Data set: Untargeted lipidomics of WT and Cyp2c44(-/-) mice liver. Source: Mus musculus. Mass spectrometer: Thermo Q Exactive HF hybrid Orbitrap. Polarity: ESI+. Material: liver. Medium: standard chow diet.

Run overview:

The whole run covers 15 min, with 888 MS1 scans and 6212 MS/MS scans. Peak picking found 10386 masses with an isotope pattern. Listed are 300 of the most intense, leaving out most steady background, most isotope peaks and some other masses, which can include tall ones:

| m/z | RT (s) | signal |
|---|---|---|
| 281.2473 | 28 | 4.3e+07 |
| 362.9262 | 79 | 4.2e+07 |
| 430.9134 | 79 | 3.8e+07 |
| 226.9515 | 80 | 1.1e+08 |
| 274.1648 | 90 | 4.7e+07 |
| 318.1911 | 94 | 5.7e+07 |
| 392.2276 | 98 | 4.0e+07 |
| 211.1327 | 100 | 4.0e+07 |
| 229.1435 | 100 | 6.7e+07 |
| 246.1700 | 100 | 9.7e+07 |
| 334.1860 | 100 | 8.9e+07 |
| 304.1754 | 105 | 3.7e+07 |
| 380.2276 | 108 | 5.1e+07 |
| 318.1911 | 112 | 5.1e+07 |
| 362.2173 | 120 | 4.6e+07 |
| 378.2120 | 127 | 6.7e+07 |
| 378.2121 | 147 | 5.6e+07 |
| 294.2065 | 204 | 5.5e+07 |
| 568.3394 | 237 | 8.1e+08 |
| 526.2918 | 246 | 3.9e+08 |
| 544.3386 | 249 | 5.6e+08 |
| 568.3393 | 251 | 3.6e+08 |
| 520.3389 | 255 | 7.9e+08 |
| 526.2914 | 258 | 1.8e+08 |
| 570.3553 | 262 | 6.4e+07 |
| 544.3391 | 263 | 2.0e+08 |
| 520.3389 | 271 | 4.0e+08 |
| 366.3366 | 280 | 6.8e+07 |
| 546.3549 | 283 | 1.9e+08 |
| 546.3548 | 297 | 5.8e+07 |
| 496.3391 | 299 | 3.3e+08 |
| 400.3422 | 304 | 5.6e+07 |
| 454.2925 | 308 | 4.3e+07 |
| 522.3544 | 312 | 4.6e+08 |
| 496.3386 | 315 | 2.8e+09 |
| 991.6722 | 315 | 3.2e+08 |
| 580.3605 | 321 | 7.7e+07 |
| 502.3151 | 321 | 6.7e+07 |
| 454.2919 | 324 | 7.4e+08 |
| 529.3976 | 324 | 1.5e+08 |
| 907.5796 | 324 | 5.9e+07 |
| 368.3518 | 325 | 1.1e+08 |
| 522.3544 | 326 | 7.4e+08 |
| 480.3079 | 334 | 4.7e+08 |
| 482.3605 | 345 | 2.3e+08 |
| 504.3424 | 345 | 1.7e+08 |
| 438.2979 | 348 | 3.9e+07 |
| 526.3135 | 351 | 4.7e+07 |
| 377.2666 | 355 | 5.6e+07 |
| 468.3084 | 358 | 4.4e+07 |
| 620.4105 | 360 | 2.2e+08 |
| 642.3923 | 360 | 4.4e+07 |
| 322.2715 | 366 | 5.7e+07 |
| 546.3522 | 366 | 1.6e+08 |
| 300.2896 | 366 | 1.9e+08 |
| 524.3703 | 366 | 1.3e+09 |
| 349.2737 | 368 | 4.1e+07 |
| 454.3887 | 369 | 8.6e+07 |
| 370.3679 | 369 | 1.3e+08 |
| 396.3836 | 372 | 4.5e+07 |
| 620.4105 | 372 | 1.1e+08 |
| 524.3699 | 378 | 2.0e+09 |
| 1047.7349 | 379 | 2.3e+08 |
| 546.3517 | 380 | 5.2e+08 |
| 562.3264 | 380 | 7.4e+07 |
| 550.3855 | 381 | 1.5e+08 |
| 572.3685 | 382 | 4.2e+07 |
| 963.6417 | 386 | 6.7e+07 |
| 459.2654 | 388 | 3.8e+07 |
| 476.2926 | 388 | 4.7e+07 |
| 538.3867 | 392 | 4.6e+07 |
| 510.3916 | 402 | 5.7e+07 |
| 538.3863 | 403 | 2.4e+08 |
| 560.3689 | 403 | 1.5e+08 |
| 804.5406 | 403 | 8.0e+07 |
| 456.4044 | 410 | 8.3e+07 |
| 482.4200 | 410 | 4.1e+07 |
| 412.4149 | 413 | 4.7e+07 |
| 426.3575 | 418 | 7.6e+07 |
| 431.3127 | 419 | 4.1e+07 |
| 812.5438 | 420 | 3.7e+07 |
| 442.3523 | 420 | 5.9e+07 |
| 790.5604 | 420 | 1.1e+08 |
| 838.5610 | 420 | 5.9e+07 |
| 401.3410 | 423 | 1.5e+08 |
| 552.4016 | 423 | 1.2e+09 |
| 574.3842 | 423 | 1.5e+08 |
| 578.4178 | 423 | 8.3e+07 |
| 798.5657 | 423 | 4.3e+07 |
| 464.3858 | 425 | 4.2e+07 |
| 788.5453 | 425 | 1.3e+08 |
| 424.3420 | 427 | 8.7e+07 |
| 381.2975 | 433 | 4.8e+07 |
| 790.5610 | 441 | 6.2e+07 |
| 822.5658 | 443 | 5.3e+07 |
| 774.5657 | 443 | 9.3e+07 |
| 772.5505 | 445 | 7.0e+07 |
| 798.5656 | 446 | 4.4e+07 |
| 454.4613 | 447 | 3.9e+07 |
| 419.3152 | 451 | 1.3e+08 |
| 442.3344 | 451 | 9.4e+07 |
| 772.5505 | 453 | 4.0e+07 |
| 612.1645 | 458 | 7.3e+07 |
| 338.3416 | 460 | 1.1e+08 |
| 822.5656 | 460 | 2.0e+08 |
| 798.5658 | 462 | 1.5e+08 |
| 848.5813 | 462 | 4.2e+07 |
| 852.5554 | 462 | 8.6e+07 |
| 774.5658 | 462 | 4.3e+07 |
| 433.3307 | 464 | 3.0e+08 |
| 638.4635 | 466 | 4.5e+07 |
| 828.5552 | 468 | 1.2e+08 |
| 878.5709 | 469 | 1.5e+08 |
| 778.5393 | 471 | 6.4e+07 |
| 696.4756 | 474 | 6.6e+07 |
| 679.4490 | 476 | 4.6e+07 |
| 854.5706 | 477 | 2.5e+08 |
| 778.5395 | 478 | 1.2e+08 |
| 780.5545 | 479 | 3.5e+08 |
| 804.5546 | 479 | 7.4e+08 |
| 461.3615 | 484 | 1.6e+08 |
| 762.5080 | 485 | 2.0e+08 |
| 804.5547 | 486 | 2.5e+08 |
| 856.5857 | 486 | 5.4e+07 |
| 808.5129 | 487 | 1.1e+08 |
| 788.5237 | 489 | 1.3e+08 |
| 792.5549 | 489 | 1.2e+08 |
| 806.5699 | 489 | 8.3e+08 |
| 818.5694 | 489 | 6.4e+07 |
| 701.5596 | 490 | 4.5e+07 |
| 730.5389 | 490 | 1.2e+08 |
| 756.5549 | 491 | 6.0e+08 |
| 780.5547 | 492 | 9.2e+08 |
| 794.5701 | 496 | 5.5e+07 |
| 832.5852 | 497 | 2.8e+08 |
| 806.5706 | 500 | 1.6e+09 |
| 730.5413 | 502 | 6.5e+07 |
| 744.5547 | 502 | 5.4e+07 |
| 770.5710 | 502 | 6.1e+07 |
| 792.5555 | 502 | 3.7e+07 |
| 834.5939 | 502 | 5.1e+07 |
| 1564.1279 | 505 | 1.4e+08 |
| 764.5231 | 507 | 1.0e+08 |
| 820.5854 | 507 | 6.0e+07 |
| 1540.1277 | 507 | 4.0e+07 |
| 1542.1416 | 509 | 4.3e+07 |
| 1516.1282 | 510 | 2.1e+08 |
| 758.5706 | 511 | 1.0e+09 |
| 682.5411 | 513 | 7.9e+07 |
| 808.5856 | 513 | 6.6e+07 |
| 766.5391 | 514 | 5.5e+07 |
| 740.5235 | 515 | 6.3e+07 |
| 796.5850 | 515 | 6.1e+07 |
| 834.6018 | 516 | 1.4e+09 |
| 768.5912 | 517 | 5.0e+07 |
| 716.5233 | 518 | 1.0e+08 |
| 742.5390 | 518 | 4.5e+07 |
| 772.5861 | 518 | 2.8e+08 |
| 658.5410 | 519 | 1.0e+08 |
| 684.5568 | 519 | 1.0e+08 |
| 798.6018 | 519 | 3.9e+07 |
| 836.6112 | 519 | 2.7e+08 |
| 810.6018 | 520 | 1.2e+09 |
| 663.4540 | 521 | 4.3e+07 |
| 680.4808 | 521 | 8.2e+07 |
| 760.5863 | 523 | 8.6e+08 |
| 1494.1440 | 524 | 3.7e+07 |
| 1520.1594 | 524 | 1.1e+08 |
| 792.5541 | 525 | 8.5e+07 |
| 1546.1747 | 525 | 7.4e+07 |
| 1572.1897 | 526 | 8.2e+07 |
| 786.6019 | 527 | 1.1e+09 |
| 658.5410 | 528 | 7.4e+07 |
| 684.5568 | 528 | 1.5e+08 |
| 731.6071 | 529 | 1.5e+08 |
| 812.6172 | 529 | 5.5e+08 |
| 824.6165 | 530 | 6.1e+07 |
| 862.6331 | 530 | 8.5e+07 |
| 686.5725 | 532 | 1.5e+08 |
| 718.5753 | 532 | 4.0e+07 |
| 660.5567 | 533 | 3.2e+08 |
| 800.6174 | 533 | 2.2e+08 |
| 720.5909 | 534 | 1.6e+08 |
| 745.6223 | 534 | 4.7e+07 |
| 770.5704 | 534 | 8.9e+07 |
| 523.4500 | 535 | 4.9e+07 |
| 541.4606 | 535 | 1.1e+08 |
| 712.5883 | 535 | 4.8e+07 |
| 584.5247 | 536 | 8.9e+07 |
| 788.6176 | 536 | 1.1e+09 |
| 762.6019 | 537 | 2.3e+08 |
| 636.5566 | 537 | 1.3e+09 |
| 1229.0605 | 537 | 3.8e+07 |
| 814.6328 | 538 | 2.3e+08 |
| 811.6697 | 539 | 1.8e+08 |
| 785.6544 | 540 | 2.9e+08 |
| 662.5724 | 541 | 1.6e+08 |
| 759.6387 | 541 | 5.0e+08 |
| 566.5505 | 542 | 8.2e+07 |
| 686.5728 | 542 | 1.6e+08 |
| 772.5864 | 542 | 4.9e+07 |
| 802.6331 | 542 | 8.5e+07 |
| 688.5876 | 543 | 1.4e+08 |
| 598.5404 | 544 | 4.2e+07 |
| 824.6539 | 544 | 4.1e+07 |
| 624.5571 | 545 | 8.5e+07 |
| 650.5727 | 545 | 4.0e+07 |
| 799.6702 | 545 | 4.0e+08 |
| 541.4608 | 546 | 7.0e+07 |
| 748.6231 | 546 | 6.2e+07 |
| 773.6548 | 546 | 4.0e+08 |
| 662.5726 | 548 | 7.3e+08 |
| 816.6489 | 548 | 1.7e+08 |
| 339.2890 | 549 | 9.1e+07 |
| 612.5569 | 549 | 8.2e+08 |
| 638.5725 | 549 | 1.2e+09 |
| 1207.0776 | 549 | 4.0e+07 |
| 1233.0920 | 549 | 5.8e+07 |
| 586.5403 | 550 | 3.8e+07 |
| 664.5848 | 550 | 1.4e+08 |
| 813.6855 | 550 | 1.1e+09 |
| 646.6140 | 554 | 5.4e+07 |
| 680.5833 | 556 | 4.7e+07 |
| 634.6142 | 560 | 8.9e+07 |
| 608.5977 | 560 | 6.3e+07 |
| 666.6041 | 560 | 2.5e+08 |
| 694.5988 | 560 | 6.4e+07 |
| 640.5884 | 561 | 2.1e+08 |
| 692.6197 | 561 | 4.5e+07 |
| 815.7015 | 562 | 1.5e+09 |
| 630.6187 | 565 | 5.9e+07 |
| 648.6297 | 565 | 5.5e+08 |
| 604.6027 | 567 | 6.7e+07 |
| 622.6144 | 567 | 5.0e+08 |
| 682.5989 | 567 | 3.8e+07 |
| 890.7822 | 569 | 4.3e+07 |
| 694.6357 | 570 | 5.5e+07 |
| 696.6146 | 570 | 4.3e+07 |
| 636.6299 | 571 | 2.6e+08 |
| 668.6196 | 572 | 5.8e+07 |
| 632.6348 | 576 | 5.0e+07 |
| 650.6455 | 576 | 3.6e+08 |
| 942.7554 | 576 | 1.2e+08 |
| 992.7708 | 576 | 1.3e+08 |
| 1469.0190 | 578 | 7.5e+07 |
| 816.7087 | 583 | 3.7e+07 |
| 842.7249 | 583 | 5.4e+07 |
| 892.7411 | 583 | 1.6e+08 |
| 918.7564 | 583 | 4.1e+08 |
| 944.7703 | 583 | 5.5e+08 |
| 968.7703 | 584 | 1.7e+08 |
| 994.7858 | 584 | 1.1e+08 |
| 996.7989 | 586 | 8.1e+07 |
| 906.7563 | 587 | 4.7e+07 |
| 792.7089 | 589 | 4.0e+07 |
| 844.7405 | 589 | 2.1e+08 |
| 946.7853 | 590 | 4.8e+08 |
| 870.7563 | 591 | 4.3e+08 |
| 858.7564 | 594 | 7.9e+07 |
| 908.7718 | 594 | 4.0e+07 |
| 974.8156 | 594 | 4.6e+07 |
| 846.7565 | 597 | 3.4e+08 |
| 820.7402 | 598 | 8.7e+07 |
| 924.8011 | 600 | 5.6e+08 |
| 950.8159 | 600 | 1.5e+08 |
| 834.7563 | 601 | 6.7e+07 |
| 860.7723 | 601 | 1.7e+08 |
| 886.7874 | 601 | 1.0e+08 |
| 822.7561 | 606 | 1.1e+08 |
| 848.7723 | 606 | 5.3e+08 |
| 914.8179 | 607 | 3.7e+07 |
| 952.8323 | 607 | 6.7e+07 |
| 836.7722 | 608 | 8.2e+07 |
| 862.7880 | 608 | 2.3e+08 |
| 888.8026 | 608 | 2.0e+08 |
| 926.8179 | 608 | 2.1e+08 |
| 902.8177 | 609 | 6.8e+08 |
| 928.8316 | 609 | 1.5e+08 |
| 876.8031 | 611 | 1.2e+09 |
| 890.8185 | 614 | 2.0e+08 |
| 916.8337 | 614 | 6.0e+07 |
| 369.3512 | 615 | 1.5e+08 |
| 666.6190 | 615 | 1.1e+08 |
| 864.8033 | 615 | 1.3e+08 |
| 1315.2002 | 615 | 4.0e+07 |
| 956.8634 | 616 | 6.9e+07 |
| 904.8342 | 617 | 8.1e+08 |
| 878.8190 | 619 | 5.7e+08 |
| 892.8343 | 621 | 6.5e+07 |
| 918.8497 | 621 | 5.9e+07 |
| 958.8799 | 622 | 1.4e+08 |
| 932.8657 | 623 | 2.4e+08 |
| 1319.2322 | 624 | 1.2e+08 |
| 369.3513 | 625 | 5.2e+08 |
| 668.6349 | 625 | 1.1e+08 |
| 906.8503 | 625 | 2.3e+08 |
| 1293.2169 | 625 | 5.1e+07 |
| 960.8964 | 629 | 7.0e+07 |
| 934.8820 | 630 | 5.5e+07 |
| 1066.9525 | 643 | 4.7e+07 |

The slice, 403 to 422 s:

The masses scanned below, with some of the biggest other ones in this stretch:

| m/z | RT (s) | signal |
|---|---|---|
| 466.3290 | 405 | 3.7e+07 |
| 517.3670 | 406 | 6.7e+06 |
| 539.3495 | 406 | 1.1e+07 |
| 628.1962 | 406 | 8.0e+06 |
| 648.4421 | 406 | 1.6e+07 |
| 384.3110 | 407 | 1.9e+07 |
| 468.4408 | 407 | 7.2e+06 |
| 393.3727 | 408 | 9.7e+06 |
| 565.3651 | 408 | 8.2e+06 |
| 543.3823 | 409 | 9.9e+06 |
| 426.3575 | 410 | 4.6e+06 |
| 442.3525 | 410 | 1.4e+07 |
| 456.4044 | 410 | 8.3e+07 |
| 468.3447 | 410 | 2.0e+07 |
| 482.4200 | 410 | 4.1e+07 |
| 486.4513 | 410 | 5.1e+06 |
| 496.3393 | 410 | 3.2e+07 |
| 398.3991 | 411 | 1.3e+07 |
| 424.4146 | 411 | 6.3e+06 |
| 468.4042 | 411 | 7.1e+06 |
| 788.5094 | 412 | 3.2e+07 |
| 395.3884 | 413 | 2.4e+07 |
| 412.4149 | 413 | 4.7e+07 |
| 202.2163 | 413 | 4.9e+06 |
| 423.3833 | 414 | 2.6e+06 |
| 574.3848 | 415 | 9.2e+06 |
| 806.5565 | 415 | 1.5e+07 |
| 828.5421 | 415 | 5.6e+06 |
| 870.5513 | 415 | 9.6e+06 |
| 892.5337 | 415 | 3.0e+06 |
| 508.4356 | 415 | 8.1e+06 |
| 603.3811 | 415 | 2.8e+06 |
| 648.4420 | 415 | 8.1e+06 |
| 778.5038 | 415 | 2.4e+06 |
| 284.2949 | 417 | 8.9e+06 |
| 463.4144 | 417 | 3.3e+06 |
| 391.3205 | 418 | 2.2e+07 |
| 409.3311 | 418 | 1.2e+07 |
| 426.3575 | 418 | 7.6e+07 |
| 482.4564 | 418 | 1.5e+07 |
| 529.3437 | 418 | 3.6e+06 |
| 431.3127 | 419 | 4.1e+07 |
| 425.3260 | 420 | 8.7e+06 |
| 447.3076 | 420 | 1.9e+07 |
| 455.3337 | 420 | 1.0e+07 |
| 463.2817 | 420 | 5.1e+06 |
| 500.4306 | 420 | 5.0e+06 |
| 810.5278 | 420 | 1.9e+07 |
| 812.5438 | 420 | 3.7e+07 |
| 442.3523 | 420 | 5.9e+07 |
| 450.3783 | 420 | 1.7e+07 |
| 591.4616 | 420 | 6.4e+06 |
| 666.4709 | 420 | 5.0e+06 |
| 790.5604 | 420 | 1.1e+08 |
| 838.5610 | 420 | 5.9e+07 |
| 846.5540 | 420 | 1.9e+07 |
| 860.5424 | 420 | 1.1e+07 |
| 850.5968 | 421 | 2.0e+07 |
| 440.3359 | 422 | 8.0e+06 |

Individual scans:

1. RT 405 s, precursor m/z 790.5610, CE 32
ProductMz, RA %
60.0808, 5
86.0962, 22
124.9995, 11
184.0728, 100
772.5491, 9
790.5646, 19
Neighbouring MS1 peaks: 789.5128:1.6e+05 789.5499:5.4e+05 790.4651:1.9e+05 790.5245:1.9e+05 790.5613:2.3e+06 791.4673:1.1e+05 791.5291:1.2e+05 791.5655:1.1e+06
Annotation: Tentatively the lipid PC 34:2;O2 (C42H80NO10P, [M+H]+). (p = 0.64).
Assigned peaks:
  60.0808: C3H10N+
  86.0962: C5H12N+
  124.9995: C2H6O4P+
  184.0728: C5H15NO4P+
  772.5491: C42H79NO9P+ loss of H2O
  790.5646: C42H81NO10P+ precursor

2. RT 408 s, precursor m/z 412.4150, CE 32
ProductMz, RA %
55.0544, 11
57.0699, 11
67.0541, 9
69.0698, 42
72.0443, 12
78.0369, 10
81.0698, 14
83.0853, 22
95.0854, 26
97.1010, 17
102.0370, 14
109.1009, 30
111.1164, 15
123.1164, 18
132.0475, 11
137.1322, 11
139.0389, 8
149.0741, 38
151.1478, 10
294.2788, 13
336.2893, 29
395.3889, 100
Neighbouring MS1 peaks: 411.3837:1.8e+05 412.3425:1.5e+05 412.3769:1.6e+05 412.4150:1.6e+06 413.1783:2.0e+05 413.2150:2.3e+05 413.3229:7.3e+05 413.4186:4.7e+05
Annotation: Likely formula C26H50O2 ([M+NH4]+, ion C26H54NO2+). (p = 0.92).
Assigned peaks:
  55.0544: C4H7+
  57.0699: C4H9+
  67.0541: C5H7+
  69.0698: C5H9+
  81.0698: C6H9+
  83.0853: C6H11+
  95.0854: C7H11+
  97.1010: C7H13+
  109.1009: C8H13+
  111.1164: C8H15+
  137.1322: C10H17+
  151.1478: C11H19+
  395.3889: C26H51O2+ loss of NH3

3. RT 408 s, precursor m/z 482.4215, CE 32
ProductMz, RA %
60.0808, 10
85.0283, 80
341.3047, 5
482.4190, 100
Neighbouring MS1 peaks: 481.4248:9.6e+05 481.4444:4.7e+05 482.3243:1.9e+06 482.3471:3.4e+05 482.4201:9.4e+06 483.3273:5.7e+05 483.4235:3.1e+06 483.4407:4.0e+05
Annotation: acylcarnitine; CAR 22:1; C29H55NO4; [M+H]+.
Assigned peaks:
  60.0808: C3H10N+
  85.0283: C4H5O2+
  341.3047: C21H41O3+ loss of C8H15NO
  482.4190: C29H56NO4+ precursor

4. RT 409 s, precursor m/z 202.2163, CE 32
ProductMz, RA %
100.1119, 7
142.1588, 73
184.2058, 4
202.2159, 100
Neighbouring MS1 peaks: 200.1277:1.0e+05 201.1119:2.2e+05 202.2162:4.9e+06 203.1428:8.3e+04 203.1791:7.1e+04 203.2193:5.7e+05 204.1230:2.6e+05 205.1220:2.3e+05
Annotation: Likely formula C12H27NO ([M+H]+, ion C12H28NO+). (p = 0.97).
Assigned peaks:
  100.1119: C6H14N+ loss of C6H14O
  142.1588: C9H20N+ loss of C3H8O
  184.2058: C12H26N+ loss of H2O
  202.2159: C12H28NO+ precursor
Ranked candidates for C12H27NO [M+H]+:
  0.16 4-(dibutylamino)butan-2-ol, CCCCN(CCCC)CCC(C)O (in silico)
  0.84 none of these

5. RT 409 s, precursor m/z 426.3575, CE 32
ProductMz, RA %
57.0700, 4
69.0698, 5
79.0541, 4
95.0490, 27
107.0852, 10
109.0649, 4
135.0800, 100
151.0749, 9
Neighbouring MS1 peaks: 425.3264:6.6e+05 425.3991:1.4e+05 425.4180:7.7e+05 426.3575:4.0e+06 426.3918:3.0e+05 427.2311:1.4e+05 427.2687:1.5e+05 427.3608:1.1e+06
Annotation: Likely formula C25H44O4 ([M+NH4]+, ion C25H48NO4+). (p = 0.92).
Assigned peaks:
  57.0700: C4H9+
  69.0698: C5H9+
  79.0541: C6H7+
  95.0490: C6H7O+
  107.0852: C8H11+
  109.0649: C7H9O+
  135.0800: C9H11O+
  151.0749: C9H11O2+

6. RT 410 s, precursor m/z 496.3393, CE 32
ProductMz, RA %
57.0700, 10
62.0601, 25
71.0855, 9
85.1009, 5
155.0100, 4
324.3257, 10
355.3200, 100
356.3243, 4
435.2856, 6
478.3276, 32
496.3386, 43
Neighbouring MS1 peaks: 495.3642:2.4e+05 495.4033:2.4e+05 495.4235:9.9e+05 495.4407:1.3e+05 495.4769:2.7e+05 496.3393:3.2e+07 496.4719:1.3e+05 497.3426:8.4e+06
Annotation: Lipid: LPE 19:0 (C24H50NO7P, [M+H]+). Branching and the place of the chain on the backbone are not determined.
Assigned peaks:
  57.0700: C4H9+
  62.0601: C2H8NO+
  71.0855: C5H11+
  85.1009: C6H13+
  155.0100: C3H8O5P+
  324.3257: C21H42NO+ loss of C3H9O6P
  355.3200: C22H43O3+ loss of C2H8NO4P
  435.2856: C22H44O6P+ loss of C2H7NO
  478.3276: C24H49NO6P+ loss of H2O
  496.3386: C24H51NO7P+ precursor

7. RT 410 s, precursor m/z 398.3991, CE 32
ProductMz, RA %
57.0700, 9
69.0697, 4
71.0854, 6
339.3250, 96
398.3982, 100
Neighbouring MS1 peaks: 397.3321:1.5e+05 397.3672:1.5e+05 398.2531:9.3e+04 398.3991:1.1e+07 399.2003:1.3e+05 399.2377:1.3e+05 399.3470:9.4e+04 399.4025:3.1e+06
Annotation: Likely formula C25H52NO2 ([M]+, ion C25H52NO2+). (p = 0.81).
Assigned peaks:
  57.0700: C4H9+
  69.0697: C5H9+
  71.0854: C5H11+
  339.3250: C22H43O2+ loss of C3H9N
  398.3982: C25H52NO2+ precursor
Ranked candidates for C25H52NO2 [M]+:
  0.19 2-icosanoyloxyethyl(trimethyl)azanium, CCCCCCCCCCCCCCCCCCCC(=O)OCC[N+](C)(C)C (in silico)
  0.81 none of these

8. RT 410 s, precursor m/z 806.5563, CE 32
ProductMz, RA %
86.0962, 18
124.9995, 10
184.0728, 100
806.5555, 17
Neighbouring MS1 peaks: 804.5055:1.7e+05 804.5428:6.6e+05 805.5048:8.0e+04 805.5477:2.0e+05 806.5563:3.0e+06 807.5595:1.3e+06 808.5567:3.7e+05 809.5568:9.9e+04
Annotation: Ion formula C42H81NO11P+; adduct and structure open. (p = 0.96). Likely class: Glycerophospholipids.
Assigned peaks:
  86.0962: C5H12N+
  124.9995: C2H6O4P+
  184.0728: C5H15NO4P+
  806.5555: C42H81NO11P+ precursor

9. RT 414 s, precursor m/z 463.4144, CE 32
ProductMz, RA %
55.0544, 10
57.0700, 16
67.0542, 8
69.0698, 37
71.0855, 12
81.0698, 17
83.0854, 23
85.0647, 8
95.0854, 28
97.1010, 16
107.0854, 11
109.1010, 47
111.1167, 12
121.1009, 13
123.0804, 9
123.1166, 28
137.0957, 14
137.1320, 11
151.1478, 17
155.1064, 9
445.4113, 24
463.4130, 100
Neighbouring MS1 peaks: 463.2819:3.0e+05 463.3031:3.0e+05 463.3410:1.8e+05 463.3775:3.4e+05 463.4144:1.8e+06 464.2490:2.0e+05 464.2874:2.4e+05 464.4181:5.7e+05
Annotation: Ion formula probably C30H55O3+. (p = 0.88).
Assigned peaks:
  55.0544: C4H7+
  57.0700: C4H9+
  67.0542: C5H7+
  69.0698: C5H9+
  71.0855: C5H11+
  81.0698: C6H9+
  83.0854: C6H11+
  85.0647: C5H9O+
  95.0854: C7H11+
  97.1010: C7H13+
  107.0854: C8H11+
  109.1010: C8H13+
  111.1167: C8H15+
  137.0957: C9H13O+
  137.1320: C10H17+
  151.1478: C11H19+
  155.1064: C9H15O2+
  463.4130: C30H55O3+ precursor

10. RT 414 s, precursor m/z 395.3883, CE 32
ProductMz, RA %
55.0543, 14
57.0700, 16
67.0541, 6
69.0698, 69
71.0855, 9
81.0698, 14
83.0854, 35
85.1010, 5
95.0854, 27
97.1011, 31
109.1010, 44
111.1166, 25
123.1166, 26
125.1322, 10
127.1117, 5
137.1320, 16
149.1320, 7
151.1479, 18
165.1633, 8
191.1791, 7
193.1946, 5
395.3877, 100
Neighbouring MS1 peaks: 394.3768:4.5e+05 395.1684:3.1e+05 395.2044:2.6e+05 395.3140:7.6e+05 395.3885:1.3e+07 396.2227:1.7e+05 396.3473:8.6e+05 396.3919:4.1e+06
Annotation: Elutes with scan 2, and together they fit one molecule, C26H50O2, as [M+NH4]+ there and [M+H]+ here. The ion is then C26H51O2+.
Assigned peaks:
  55.0543: C4H7+
  57.0700: C4H9+
  67.0541: C5H7+
  69.0698: C5H9+
  71.0855: C5H11+
  81.0698: C6H9+
  83.0854: C6H11+
  85.1010: C6H13+
  95.0854: C7H11+
  97.1011: C7H13+
  109.1010: C8H13+
  111.1166: C8H15+
  125.1322: C9H17+
  127.1117: C8H15O+
  137.1320: C10H17+
  149.1320: C11H17+
  151.1479: C11H19+
  165.1633: C12H21+
  191.1791: C14H23+
  193.1946: C14H25+
  395.3877: C26H51O2+ precursor

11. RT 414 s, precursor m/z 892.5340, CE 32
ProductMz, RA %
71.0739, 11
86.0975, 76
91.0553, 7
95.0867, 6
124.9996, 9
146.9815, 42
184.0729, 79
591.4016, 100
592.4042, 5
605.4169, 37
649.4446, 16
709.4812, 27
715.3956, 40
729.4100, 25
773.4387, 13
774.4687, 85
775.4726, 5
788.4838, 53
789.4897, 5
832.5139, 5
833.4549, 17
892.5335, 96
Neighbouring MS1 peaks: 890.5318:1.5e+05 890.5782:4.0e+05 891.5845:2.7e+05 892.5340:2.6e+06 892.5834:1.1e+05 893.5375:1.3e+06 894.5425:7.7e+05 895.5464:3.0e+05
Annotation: Ion formula probably C46H80NNaO12P+. This ion alone may not settle the call. (p = 0.71).
Assigned peaks:
  146.9815: C2H5NaO4P+
  715.3956: C38H61NaO9P+ loss of C8H19NO3
  729.4100: C39H63NaO9P+ loss of C7H17NO3
  833.4549: C43H71NaO12P+ loss of C3H9N
  892.5335: C46H80NNaO12P+ precursor

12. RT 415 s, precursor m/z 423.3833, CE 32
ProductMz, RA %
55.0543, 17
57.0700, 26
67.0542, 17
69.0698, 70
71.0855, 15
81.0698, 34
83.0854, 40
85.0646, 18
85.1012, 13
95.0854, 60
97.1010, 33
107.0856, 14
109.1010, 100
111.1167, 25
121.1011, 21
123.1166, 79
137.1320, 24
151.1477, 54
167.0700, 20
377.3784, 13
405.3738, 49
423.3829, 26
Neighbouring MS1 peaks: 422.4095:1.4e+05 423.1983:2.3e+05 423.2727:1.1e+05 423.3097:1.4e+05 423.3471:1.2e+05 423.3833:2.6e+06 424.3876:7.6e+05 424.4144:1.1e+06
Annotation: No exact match. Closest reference: MG 18:1 ([M+H-H2O]+ 339.2894), shifted by +84.0939 (+C6H12). That gives C27H51O3+. The scaffold is a hypothesis.
Assigned peaks:
  55.0543: C4H7+
  57.0700: C4H9+
  67.0542: C5H7+
  69.0698: C5H9+
  71.0855: C5H11+
  81.0698: C6H9+
  83.0854: C6H11+
  85.0646: C5H9O+
  85.1012: C6H13+
  95.0854: C7H11+
  97.1010: C7H13+
  107.0856: C8H11+
  109.1010: C8H13+
  111.1167: C8H15+
  137.1320: C10H17+
  151.1477: C11H19+
  405.3738: C27H49O2+ loss of H2O
  423.3829: C27H51O3+ precursor

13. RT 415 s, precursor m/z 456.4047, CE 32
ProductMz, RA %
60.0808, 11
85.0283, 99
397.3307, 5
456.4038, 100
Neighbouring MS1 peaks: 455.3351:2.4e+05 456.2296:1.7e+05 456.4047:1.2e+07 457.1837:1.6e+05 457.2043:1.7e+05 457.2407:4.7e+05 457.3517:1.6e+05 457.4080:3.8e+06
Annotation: [M+H]+ of CAR 20:0, C27H53NO4 (rule-based lipid annotation).
Assigned peaks:
  60.0808: C3H10N+
  85.0283: C4H5O2+
  397.3307: C24H45O4+ loss of C3H9N
  456.4038: C27H54NO4+ precursor

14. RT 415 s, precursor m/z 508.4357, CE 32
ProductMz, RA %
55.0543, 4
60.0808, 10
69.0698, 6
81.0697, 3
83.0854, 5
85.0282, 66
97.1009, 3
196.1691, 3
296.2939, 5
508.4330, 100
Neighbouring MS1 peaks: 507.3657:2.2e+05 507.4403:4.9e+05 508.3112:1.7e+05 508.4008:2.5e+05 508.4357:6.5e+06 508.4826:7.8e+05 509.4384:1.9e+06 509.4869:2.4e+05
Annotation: Likely formula C31H57NO4 ([M+H]+, ion C31H58NO4+). (p = 0.92).
Assigned peaks:
  55.0543: C4H7+
  60.0808: C3H10N+
  69.0698: C5H9+
  81.0697: C6H9+
  83.0854: C6H11+
  85.0282: C4H5O2+
  97.1009: C7H13+
  196.1691: C12H22NO+
  296.2939: C19H38NO+
  508.4330: C31H58NO4+ precursor

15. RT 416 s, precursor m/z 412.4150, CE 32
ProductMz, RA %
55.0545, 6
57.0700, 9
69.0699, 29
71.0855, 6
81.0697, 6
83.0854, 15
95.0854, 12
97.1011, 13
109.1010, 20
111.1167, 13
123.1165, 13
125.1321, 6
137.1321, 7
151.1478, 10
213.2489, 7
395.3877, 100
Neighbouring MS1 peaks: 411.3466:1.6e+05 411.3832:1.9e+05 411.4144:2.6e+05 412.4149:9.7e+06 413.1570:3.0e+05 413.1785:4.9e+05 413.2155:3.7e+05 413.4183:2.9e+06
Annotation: Likely formula C26H50O2 ([M+NH4]+, ion C26H54NO2+). (p = 0.95).
Assigned peaks:
  55.0545: C4H7+
  57.0700: C4H9+
  69.0699: C5H9+
  71.0855: C5H11+
  81.0697: C6H9+
  83.0854: C6H11+
  95.0854: C7H11+
  97.1011: C7H13+
  109.1010: C8H13+
  111.1167: C8H15+
  125.1321: C9H17+
  137.1321: C10H17+
  151.1478: C11H19+
  395.3877: C26H51O2+ loss of NH3

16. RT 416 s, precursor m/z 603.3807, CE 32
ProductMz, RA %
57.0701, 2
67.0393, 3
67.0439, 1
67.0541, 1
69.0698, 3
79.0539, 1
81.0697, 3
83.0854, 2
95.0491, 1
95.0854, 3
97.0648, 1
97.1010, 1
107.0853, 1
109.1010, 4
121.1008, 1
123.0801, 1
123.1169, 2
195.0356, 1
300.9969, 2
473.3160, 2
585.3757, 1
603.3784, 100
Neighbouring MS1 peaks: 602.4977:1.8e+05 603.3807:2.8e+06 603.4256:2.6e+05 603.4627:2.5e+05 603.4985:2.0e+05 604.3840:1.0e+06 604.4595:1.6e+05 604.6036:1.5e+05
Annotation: Fragments with one fitting formula: 109.1010 C8H13+, 107.0853 C8H11+, 97.1010 C7H13+, 95.0854 C7H11+, 83.0854 C6H11+, 81.0697 C6H9+, 79.0539 C6H7+, 69.0698 C5H9+, 67.0541 C5H7+, 57.0701 C4H9+. Formula: undetermined. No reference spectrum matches.

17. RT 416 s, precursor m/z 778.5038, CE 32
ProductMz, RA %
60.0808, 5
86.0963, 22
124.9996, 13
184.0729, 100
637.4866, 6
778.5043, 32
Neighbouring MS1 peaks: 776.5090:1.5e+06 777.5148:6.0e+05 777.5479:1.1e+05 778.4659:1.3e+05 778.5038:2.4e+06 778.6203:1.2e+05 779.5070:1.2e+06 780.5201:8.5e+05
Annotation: Fragments with one fitting formula: 86.0963 C5H12N+, 60.0808 C3H10N+. Formula: undetermined. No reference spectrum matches.

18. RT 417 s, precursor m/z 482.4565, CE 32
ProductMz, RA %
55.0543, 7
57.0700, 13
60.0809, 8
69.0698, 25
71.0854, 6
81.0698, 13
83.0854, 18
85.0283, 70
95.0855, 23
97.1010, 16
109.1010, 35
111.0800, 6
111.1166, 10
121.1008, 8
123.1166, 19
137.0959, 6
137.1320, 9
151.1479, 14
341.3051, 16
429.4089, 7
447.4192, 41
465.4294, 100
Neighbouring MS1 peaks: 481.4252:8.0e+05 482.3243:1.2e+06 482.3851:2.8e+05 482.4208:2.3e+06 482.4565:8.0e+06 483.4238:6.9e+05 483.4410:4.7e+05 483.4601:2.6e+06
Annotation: Ion formula C30H60NO3+; adduct and structure open. (p = 0.96).
Assigned peaks:
  55.0543: C4H7+
  57.0700: C4H9+
  69.0698: C5H9+
  71.0854: C5H11+
  81.0698: C6H9+
  83.0854: C6H11+
  85.0283: C4H5O2+
  95.0855: C7H11+
  97.1010: C7H13+
  109.1010: C8H13+
  111.0800: C7H11O+
  111.1166: C8H15+
  137.0959: C9H13O+
  137.1320: C10H17+
  151.1479: C11H19+
  341.3051: C21H41O3+ loss of C9H19N
  429.4089: C30H53O+ loss of 2 H2O + NH3
  447.4192: C30H55O2+ loss of H2O + NH3
  465.4294: C30H57O3+ loss of NH3

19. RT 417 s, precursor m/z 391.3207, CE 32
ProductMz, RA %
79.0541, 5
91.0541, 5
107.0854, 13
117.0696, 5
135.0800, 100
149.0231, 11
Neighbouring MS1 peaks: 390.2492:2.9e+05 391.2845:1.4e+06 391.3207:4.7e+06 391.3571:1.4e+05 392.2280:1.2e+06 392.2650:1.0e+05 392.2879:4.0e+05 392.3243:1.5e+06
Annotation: Ion formula C25H43O3+; adduct and structure open. (p = 0.90).
Assigned peaks:
  79.0541: C6H7+
  91.0541: C7H7+
  107.0854: C8H11+
  117.0696: C9H9+
  135.0800: C9H11O+

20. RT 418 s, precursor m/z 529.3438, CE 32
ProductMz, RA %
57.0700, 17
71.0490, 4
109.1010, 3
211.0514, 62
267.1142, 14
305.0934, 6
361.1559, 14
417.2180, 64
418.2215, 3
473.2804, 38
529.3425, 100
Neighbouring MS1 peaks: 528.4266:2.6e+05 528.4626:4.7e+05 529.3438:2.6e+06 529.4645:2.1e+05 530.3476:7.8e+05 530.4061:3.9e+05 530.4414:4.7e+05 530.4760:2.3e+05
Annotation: Losses from the precursor: C4H8 to 473.2804. Fragments with one fitting formula: 57.0700 C4H9+. Formula: undetermined. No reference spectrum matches.

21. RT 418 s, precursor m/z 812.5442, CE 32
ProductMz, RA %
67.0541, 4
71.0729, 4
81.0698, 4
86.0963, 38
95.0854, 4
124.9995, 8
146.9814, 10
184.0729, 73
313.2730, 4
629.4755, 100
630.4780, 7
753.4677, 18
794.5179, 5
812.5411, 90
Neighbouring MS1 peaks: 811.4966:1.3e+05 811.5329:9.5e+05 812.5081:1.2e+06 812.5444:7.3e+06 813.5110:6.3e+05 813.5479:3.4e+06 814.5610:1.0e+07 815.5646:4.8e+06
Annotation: This mass peaks at the same time as that of scan 1, and together they fit one molecule, C42H80NO10P, as [M+H]+ there and [M+Na]+ here. Tentatively the lipid PC 34:2;O2 (C42H80NO10P, [M+Na]+). (p = 0.55).
Assigned peaks:
  67.0541: C5H7+
  81.0698: C6H9+
  86.0963: C5H12N+
  95.0854: C7H11+
  146.9814: C2H5NaO4P+
  313.2730: C19H37O3+
  753.4677: C39H71NaO10P+ loss of C3H9N
  812.5411: C42H80NNaO10P+ precursor

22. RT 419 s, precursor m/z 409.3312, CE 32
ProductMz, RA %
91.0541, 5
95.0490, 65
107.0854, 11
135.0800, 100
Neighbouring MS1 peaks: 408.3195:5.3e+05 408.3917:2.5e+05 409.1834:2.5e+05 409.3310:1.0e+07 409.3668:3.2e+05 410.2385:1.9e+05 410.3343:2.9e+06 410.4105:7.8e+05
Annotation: Likely formula C25H44O4 ([M+H]+, ion C25H45O4+). (p = 0.92).
Assigned peaks:
  91.0541: C7H7+
  95.0490: C6H7O+
  107.0854: C8H11+
  135.0800: C9H11O+

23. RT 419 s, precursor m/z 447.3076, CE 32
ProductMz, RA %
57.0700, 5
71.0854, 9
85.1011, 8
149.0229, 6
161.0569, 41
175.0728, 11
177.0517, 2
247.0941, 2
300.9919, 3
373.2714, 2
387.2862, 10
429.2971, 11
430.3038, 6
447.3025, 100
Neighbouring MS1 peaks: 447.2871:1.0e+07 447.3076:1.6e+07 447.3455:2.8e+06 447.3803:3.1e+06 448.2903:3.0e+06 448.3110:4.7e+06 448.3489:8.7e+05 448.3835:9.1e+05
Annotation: Candidate ion formulas, none certain: C25H44NaO5+, score 0.64. If right, neutral C25H44O5, [M+Na]+. Under C25H44NaO5+: peaks explained: 429.2971 C25H42NaO4+, 247.0941 C12H16NaO4+, 177.0517 C8H10NaO3+, 175.0728 C9H12NaO2+, 161.0569 C8H10NaO2+, 149.0229 C8H5O3+, 85.1011 C6H13+, 71.0854 C5H11+, 57.0700 C4H9+. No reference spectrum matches. The spectrum may be mixed.

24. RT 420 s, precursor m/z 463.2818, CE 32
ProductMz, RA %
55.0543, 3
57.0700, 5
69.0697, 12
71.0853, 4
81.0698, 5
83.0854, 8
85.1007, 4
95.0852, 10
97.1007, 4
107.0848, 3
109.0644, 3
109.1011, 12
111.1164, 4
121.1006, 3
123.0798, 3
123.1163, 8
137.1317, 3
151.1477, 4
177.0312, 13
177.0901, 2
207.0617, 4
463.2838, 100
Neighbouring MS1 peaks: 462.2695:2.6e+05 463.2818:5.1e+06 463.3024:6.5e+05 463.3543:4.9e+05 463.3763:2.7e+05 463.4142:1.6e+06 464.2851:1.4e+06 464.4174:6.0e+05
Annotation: Likely formula C25H44O5 ([M+K]+, ion C25H44KO5+). This ion alone may not settle the call. (p = 0.89).
Assigned peaks:
  55.0543: C4H7+
  57.0700: C4H9+
  69.0697: C5H9+
  71.0853: C5H11+
  81.0698: C6H9+
  83.0854: C6H11+
  85.1007: C6H13+
  95.0852: C7H11+
  97.1007: C7H13+
  107.0848: C8H11+
  109.0644: C7H9O+
  109.1011: C8H13+
  111.1164: C8H15+
  137.1317: C10H17+
  151.1477: C11H19+
  177.0312: C8H10KO2+
  177.0901: C11H13O2+
  463.2838: C25H44KO5+ precursor

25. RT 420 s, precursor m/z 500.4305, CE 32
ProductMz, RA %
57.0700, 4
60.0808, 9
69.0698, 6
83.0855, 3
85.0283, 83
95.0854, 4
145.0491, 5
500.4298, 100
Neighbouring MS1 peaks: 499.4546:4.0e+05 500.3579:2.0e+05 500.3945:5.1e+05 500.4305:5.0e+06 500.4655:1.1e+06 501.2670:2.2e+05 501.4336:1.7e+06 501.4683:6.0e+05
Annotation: Fragments are those of a acylcarnitine. Mass fits CAR 22:0;O, C29H57NO5, as [M+H]+.
Assigned peaks:
  57.0700: C4H9+
  60.0808: C3H10N+
  69.0698: C5H9+
  83.0855: C6H11+
  85.0283: C4H5O2+
  95.0854: C7H11+
  145.0491: C6H9O4+
  500.4298: C29H58NO5+ precursor

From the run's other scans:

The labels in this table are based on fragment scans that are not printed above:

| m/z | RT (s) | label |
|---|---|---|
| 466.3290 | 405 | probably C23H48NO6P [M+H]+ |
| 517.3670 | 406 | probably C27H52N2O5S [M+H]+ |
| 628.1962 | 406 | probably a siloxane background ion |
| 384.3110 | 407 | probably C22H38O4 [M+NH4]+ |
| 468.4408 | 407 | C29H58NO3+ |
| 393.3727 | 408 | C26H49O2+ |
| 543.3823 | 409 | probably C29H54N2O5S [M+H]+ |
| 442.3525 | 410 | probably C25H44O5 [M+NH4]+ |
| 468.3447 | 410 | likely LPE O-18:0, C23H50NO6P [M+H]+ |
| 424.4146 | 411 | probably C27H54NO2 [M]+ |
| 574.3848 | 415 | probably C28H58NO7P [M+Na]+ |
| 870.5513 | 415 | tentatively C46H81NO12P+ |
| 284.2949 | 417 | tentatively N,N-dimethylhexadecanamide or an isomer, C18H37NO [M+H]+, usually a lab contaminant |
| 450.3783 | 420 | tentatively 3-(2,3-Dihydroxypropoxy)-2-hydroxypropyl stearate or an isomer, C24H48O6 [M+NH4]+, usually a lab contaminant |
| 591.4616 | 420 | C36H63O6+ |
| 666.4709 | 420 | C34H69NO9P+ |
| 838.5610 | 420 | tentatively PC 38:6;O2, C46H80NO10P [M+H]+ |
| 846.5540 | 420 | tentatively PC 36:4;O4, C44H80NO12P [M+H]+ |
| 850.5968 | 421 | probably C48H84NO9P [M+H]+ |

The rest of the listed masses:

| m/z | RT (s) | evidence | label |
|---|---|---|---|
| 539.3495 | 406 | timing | probably [M+Na]+ of the molecule that gives 517.3670 (C27H52N2O5S) |
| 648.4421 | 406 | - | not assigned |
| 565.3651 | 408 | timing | probably [M+Na]+ of the molecule that gives 543.3823 (C29H54N2O5S) |
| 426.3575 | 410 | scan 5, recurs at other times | probably C25H44O4 [M+NH4]+ (perhaps background, or a peak's tail) |
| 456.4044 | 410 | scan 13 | CAR 20:0, C27H53NO4 [M+H]+ |
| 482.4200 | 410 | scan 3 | CAR 22:1, C29H55NO4 [M+H]+ |
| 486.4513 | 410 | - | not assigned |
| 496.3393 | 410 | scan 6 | LPE 19:0, C24H50NO7P [M+H]+ |
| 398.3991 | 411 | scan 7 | probably C25H52NO2 [M]+ |
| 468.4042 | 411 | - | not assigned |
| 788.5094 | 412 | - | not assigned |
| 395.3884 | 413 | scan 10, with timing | probably [M+H]+ of the molecule that gives 412.4149 (C26H50O2) |
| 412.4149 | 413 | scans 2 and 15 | probably C26H50O2 [M+NH4]+ |
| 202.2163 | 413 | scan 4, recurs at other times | probably C12H27NO [M+H]+ (perhaps background, or a peak's tail) |
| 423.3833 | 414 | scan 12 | C27H51O3+ |
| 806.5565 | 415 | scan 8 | C42H81NO11P+ |
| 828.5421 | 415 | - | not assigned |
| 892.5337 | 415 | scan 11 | tentatively C46H80NNaO12P+ |
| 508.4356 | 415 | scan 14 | probably C31H57NO4 [M+H]+ |
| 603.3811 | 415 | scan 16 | not assigned |
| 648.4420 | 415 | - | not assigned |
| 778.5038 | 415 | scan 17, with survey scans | probably an isotope peak of 776.5094 |
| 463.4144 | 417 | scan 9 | tentatively C30H55O3+ |
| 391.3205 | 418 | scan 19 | C25H43O3+ |
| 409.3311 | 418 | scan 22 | probably C25H44O4 [M+H]+ |
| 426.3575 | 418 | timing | probably [M+NH4]+ of the molecule that gives 409.3311 (C25H44O4) |
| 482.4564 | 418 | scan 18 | C30H60NO3+ |
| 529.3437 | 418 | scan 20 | not assigned |
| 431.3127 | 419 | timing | probably [M+Na]+ of the molecule that gives 409.3311 (C25H44O4) |
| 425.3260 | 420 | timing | probably [M+H]+ of the molecule that gives 463.2817 (C25H44O5) |
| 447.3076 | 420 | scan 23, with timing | probably [M+Na]+ of the molecule that gives 463.2817 (C25H44O5) |
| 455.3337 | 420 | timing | probably [M+Na]+ of the molecule that gives 450.3783 (C24H48O6), usually a lab contaminant |
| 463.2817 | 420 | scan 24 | probably C25H44O5 [M+K]+ |
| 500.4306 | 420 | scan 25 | CAR 22:0;O, C29H57NO5 [M+H]+ |
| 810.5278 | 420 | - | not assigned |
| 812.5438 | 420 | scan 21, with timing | probably [M+Na]+ of the molecule that gives 790.5604 (tentatively PC 34:2;O2) |
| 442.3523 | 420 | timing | probably [M+NH4]+ of the molecule that gives 463.2817 (C25H44O5) |
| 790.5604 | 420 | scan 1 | tentatively PC 34:2;O2, C42H80NO10P [M+H]+ |
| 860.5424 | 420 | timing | probably [M+Na]+ of the molecule that gives 838.5610 (tentatively PC 38:6;O2) |
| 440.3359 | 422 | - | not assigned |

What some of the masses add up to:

- At 406 s, 2 masses probably come from one molecule, C27H52N2O5S: 517.3670 [M+H]+ and 539.3495 [M+Na]+.
- At 409 s, 2 masses probably come from one molecule, C29H54N2O5S: 543.3823 [M+H]+ and 565.3651 [M+Na]+.
- At 413 s, 2 masses probably come from one molecule, C26H50O2: 412.4149 [M+NH4]+ and 395.3884 [M+H]+.
- At 418 s, 3 masses probably come from one molecule, C25H44O4: 409.3311 [M+H]+, 431.3127 [M+Na]+ and 426.3575 [M+NH4]+.
- At 420 s, 4 masses probably come from one molecule, C25H44O5: 463.2817 [M+K]+, 425.3260 [M+H]+, 447.3076 [M+Na]+ and 442.3523 [M+NH4]+.
- At 420 s, 2 masses probably come from one molecule, tentatively PC 34:2;O2 (C42H80NO10P): 790.5604 [M+H]+ and 812.5438 [M+Na]+.
- At 420 s, 2 masses probably come from one molecule, tentatively PC 38:6;O2 (C46H80NO10P): 838.5610 [M+H]+ and 860.5424 [M+Na]+.
- At 420 s, 2 masses probably come from one molecule, tentatively 3-(2,3-Dihydroxypropoxy)-2-hydroxypropyl stearate or an isomer (C24H48O6), usually a lab contaminant: 450.3783 [M+NH4]+ and 455.3337 [M+Na]+.